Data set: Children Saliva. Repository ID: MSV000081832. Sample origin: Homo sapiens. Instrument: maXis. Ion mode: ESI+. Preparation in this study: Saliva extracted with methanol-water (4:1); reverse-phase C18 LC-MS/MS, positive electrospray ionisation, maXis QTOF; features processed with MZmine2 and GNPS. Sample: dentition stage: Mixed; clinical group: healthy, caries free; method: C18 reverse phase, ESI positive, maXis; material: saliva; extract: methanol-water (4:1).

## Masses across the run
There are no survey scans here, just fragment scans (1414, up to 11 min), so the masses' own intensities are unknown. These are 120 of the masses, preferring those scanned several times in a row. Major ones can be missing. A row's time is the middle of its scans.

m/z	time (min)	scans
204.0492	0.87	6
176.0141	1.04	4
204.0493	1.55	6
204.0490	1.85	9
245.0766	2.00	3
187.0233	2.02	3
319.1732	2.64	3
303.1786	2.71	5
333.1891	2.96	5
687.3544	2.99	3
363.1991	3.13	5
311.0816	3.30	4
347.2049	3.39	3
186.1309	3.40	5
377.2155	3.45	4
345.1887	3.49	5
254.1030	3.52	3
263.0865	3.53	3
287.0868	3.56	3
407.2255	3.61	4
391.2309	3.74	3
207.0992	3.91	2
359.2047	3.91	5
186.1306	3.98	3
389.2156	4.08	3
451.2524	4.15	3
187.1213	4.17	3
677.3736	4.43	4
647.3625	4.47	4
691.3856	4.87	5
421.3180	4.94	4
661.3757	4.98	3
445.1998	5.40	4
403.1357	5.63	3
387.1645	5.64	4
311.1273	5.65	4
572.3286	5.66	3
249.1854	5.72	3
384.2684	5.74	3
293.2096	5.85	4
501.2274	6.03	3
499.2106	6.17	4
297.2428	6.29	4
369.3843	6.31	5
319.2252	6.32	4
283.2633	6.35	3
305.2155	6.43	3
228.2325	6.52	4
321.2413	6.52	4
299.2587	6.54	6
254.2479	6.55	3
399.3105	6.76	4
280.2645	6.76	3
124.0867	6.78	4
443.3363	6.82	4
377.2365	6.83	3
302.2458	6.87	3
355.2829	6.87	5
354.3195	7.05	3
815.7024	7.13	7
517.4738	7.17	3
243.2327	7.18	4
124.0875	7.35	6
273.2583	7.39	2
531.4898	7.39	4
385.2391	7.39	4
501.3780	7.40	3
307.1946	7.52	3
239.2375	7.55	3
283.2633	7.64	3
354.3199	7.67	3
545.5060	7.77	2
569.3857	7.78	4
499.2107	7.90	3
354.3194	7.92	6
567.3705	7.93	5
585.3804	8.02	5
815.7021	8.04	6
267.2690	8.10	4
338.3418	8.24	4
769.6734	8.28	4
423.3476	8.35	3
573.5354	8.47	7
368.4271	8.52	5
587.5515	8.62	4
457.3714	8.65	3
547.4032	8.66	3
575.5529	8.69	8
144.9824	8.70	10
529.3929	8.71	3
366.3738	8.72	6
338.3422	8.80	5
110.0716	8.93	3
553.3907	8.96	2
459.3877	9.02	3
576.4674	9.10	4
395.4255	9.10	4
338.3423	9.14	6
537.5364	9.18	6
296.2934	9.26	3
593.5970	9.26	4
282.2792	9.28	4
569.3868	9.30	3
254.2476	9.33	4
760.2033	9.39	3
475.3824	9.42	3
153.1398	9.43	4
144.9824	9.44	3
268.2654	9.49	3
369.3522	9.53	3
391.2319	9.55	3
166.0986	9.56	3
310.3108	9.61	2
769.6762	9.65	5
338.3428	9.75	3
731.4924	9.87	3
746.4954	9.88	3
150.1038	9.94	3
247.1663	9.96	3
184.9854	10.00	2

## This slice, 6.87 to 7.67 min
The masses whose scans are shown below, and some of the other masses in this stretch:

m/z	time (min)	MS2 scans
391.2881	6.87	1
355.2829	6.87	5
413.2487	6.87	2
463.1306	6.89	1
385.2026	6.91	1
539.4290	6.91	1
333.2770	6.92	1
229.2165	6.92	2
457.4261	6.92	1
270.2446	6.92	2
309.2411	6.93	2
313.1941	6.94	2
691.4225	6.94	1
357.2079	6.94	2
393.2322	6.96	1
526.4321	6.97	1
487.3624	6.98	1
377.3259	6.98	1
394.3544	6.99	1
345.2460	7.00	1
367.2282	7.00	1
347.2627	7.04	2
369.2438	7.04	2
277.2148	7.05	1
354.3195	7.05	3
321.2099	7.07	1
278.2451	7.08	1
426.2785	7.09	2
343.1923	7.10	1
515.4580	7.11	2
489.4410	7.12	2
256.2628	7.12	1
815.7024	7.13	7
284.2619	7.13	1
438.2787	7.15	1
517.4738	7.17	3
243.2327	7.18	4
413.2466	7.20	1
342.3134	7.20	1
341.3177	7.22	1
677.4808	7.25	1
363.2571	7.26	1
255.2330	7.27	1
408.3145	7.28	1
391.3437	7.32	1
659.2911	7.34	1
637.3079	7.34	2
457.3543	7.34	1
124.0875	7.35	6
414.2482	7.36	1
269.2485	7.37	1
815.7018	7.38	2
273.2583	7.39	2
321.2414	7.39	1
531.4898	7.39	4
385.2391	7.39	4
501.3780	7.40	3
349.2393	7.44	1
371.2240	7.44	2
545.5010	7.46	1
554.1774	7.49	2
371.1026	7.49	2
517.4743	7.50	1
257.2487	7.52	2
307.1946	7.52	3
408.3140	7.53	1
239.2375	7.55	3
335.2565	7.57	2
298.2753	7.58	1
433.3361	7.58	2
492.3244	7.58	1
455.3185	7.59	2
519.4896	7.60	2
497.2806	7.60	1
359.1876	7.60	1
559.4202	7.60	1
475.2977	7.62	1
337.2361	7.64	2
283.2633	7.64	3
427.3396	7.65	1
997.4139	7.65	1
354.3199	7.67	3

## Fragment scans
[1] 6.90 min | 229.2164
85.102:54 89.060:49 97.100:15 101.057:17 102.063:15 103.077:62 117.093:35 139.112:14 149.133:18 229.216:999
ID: Ion formula C14H29O2+; adduct and structure open. This scan alone may not settle the call.

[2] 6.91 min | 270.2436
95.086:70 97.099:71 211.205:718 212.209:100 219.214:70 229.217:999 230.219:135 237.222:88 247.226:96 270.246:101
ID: Best ion formula, uncertain: C16H32NO2+. (p = 0.84).
Fragment ions: m/z 95.086 C7H11+; m/z 211.205 C14H27O+ loss of C2H5NO; m/z 229.217 C14H29O2+ loss of C2H3N; m/z 270.246 C16H32NO2+ (precursor)

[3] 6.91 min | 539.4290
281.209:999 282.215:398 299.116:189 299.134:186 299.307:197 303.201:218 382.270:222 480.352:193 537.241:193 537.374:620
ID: Best ion formula, uncertain: C30H60NaO6+. This ion alone may not settle the call. Some main peaks are unassigned, so the spectrum may be mixed.

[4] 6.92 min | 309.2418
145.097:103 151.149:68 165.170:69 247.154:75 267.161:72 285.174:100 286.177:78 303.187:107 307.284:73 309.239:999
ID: Best ion formula, uncertain: C17H34NaO3+. This ion alone may not settle the call.

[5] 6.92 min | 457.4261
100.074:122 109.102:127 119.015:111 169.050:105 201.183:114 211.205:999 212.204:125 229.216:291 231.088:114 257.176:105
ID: Best ion formula, uncertain: C28H57O4+. (p = 0.81).
Fragment ions: m/z 211.205 C14H27O+; m/z 229.216 C14H29O2+

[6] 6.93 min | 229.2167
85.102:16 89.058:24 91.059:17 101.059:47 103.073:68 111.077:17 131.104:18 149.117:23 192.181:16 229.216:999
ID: Likely formula C14H28O2 ([M+H]+, ion C14H29O2+).

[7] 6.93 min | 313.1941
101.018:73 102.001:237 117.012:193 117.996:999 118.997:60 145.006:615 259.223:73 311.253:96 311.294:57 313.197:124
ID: Candidate ion formulas, none certain: C16H29N2O2S+ 0.09.

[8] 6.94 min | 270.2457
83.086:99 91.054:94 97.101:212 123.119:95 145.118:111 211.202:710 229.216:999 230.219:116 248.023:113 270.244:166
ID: Unknown.

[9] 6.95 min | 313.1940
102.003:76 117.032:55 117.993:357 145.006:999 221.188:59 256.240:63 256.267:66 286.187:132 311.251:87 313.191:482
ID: Candidate ion formulas, none certain: C16H29N2O2S+ 0.15.

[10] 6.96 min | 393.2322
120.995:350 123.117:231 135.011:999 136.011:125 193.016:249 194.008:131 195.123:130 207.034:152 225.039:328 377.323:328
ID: Small ions: 123.117 C9H15+.

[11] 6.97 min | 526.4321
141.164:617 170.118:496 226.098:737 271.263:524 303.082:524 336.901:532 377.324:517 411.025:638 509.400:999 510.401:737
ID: Small ions: 170.118 C9H16NO2+, 141.164 C10H21+.

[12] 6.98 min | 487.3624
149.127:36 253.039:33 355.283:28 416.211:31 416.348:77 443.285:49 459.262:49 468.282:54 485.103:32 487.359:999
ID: Small ions: 149.127 C6H17N2O2+.

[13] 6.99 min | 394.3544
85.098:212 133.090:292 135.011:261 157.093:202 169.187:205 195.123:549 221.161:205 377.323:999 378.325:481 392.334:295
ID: Best ion formula, uncertain: C21H48NO5+. The call may need more than this one scan.

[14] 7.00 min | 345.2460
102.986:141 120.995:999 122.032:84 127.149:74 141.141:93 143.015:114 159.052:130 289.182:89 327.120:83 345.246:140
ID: Small ions: 127.149 C9H19+. Candidate ion formulas, none certain: C19H37O3S+ 0.12.

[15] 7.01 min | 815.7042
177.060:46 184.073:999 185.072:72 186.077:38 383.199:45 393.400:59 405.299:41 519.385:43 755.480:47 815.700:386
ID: SM 42:1;O2, C47H95N2O6P, [M+H]+; sphingomyelin by its class-specific fragments.
Fragment ions: m/z 184.073 C5H15NO4P+; m/z 815.700 C47H96N2O6P+ (precursor)

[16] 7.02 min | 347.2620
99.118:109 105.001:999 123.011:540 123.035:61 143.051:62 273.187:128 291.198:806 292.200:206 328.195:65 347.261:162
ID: Likely formula C19H38O3S ([M+H]+, ion C19H39O3S+). (p = 0.89).
Fragment ions: m/z 105.001 C3H5O2S+; m/z 123.011 C3H7O3S+; m/z 143.051 C7H11OS+; m/z 273.187 C15H29O2S+ loss of C4H10O; m/z 291.198 C15H31O3S+ loss of C4H8; m/z 347.261 C19H39O3S+ (precursor)

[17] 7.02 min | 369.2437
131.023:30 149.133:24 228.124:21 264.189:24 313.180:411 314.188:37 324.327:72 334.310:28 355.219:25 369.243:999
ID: Elutes with scan 16, and the two masses fit one molecule, C19H38O3S, as [M+H]+ there and [M+Na]+ here. So this ion is probably C19H38NaO3S+.
Fragment ions: m/z 149.133 C11H17+; m/z 313.180 C15H30NaO3S+ loss of C4H8; m/z 369.243 C19H38NaO3S+ (precursor)

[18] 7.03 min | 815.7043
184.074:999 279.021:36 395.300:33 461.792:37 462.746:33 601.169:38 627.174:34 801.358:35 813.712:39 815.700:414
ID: SM 42:1;O2, C47H95N2O6P, [M+H]+; sphingomyelin by its class-specific fragments. Sum composition; the individual chains are not resolved.

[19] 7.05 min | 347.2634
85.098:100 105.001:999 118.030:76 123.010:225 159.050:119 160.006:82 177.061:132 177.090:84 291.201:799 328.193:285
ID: Likely formula C19H38O3S ([M+H]+, ion C19H39O3S+). This scan alone may not settle the call. (p = 0.85).
Fragment ions: m/z 105.001 C3H5O2S+; m/z 123.010 C3H7O3S+; m/z 291.201 C15H31O3S+ loss of C4H8

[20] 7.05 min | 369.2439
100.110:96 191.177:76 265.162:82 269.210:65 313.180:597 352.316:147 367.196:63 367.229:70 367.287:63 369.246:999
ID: Elutes with scan 16, and together they fit one molecule, C19H38O3S, as [M+H]+ there and [M+Na]+ here. The ion is then C19H38NaO3S+.
Fragment ions: m/z 313.180 C15H30NaO3S+ loss of C4H8; m/z 369.246 C19H38NaO3S+ (precursor)

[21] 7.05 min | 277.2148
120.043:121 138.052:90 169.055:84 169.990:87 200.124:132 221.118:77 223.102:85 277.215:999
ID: Ion formula C16H30NaO2+; adduct and structure open. This ion alone may not settle the call.

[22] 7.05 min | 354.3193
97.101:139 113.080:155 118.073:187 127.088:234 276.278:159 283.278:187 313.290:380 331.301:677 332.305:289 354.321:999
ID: Small ions: 97.101 C7H13+.

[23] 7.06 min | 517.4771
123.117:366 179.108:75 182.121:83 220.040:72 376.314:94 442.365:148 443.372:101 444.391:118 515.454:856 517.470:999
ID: Small ions: 123.117 C9H15+.

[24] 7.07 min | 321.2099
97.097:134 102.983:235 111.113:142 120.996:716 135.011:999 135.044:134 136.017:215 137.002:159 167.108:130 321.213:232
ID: Candidate ion formulas, none certain: C16H33O4S+ 0.12.

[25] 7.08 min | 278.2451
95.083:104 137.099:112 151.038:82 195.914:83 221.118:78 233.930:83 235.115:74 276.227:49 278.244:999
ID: Best ion formula, uncertain: C16H33NNaO+. This ion alone may not settle the call.

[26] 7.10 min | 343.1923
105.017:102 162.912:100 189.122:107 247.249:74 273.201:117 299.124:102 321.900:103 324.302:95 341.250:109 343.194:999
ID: Ion formula C16H32NaO4S+; adduct and structure open. This ion alone may not settle the call.

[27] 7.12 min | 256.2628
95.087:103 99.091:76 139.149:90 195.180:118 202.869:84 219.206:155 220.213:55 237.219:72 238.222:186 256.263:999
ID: Best ion formula, uncertain: C16H34NO+. This scan alone may not settle the call.

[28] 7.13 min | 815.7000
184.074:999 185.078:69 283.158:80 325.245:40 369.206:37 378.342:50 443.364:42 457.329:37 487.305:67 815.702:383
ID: Lipid: SM 42:1;O2 (C47H95N2O6P, [M+H]+). Only the total of carbons and double bonds is known.
Fragment ions: m/z 184.074 C5H15NO4P+; m/z 815.702 C47H96N2O6P+ (precursor)

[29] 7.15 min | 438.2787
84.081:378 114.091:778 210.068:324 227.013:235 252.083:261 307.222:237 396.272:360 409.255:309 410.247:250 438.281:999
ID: Losses from the precursor: C2H4 to 410.247. Small ions: 84.081 C5H10N+.

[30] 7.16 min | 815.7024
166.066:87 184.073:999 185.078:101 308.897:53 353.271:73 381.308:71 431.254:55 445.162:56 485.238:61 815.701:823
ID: sphingomyelin; SM 42:1;O2; C47H95N2O6P; [M+H]+.
Fragment ions: m/z 166.066 C12H8N+; m/z 184.073 C5H15NO4P+; m/z 815.701 C47H96N2O6P+ (precursor)

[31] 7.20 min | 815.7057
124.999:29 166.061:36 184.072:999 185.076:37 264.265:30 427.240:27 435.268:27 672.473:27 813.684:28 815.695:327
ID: Lipid: SM 42:1;O2 (C47H95N2O6P, [M+H]+). Sum composition; the individual chains are not resolved.

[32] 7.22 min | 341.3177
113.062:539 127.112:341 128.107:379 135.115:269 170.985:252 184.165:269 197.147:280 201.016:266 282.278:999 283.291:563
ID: Ion formula C20H41N2O2+; adduct and structure open. This scan alone may not settle the call.

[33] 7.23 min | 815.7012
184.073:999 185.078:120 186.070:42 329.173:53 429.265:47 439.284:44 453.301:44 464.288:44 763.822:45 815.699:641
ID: Lipid: SM 42:1;O2 (C47H95N2O6P, [M+H]+). Sum composition; the individual chains are not resolved.
Fragment ions: m/z 184.073 C5H15NO4P+; m/z 815.699 C47H96N2O6P+ (precursor)

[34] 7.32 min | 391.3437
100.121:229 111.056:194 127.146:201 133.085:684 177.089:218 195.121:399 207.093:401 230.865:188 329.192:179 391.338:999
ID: Small ions: 111.056 C5H7N2O+.

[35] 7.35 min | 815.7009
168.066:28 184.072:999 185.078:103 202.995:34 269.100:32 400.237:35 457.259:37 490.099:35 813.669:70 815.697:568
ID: sphingomyelin; SM 42:1;O2; C47H95N2O6P; [M+H]+. Sum composition; the individual chains are not resolved.

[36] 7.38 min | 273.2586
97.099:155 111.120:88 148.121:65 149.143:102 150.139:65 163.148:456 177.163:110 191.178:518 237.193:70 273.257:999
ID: Ion formula C20H33+; adduct and structure open. (p = 0.98).
Fragment ions: m/z 163.148 C12H19+; m/z 177.163 C13H21+ loss of C7H12; m/z 191.178 C14H23+ loss of C6H10; m/z 273.257 C20H33+ (precursor)

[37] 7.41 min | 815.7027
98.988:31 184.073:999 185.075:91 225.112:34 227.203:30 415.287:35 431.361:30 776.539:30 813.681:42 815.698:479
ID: Level 3: SM 42:1;O2 | C47H95N2O6P | [M+H]+.
Fragment ions: m/z 184.073 C5H15NO4P+; m/z 815.698 C47H96N2O6P+ (precursor)

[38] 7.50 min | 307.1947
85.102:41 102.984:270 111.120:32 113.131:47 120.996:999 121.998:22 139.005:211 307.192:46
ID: Likely formula C15H30O4S ([M+H]+, ion C15H31O4S+). (p = 0.97).
Fragment ions: m/z 85.102 C6H13+; m/z 102.984 C3H3O2S+; m/z 120.996 C3H5O3S+; m/z 139.005 C3H7O4S+; m/z 307.192 C15H31O4S+ (precursor)

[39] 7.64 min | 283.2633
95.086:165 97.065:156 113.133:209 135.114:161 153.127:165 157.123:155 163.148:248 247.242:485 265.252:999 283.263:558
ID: Ion formula C18H35O2+; adduct and structure open. (p = 1.00).
Fragment ions: m/z 95.086 C7H11+; m/z 97.065 C6H9O+; m/z 113.133 C8H17+; m/z 153.127 C10H17O+; m/z 157.123 C9H17O2+; m/z 247.242 C18H31+ loss of 2 H2O; m/z 265.252 C18H33O+ loss of H2O; m/z 283.263 C18H35O2+ (precursor)

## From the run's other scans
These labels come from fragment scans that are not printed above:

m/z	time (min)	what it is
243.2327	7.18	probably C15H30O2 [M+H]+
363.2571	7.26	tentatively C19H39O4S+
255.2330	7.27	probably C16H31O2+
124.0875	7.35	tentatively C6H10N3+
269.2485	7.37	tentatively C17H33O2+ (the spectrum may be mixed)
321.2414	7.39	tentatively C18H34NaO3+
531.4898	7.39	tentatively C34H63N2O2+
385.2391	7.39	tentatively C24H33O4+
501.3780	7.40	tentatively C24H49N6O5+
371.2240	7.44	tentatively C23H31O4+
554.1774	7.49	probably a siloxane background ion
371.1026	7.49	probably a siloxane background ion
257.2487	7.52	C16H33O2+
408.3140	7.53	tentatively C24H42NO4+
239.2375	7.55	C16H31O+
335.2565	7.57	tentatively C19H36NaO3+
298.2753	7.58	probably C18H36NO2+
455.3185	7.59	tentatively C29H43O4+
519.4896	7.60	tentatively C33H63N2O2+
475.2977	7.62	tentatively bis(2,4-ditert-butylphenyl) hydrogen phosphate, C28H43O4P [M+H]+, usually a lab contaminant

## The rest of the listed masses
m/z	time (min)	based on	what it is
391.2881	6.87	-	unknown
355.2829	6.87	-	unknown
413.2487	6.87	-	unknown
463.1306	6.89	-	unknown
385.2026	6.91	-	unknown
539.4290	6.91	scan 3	tentatively C30H60NaO6+ (the spectrum may be mixed)
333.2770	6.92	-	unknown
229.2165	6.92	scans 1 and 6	probably C14H28O2 [M+H]+
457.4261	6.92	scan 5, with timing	probably [2M+H]+ of the molecule that gives 229.2165 (C14H28O2)
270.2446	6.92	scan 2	tentatively C16H32NO2+
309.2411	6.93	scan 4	tentatively C17H34NaO3+
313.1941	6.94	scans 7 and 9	unknown
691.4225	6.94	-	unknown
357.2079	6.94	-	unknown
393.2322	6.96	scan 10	unknown
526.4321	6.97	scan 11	unknown
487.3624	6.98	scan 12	unknown
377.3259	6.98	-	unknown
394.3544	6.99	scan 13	tentatively C21H48NO5+
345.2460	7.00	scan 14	unknown
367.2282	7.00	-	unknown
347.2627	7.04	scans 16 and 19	probably C19H38O3S [M+H]+
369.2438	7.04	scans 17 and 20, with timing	probably [M+Na]+ of the molecule that gives 347.2627 (C19H38O3S)
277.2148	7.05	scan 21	probably C16H30NaO2+
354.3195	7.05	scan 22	unknown
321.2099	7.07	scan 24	unknown
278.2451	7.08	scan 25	tentatively C16H33NNaO+
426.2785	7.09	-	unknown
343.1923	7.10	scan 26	probably C16H32NaO4S+
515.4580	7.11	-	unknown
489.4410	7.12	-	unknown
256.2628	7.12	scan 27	tentatively C16H34NO+
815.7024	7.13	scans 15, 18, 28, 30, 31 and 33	SM 42:1;O2, C47H95N2O6P [M+H]+
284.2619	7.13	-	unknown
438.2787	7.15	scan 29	unknown
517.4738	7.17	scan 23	unknown
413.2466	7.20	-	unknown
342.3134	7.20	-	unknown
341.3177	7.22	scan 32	probably C20H41N2O2+
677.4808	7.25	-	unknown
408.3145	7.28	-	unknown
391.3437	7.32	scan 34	unknown
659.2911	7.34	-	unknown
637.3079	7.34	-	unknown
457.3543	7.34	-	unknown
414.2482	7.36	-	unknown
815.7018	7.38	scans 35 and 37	SM 42:1;O2, C47H95N2O6P [M+H]+
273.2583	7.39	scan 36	C20H33+
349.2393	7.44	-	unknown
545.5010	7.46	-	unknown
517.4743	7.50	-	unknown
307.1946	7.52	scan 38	probably C15H30O4S [M+H]+
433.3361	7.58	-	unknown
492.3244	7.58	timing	probably [M+NH4]+ of the molecule that gives 475.2977 (C28H43O4P), usually a lab contaminant
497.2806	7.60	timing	probably [M+Na]+ of the molecule that gives 475.2977 (C28H43O4P), usually a lab contaminant
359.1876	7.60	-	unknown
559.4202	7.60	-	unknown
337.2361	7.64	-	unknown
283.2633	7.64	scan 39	C18H35O2+
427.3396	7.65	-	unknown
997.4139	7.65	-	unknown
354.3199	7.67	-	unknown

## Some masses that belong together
- At 6.92 min, 2 masses probably come from one molecule, C14H28O2: 229.2165 [M+H]+ and 457.4261 [2M+H]+.
- At 7.04 min, 2 masses probably come from one molecule, C19H38O3S: 347.2627 [M+H]+ and 369.2438 [M+Na]+.
- At 7.62 min, 3 masses probably come from one molecule, tentatively bis(2,4-ditert-butylphenyl) hydrogen phosphate (C28H43O4P), usually a lab contaminant: 475.2977 [M+H]+, 497.2806 [M+Na]+ and 492.3244 [M+NH4]+.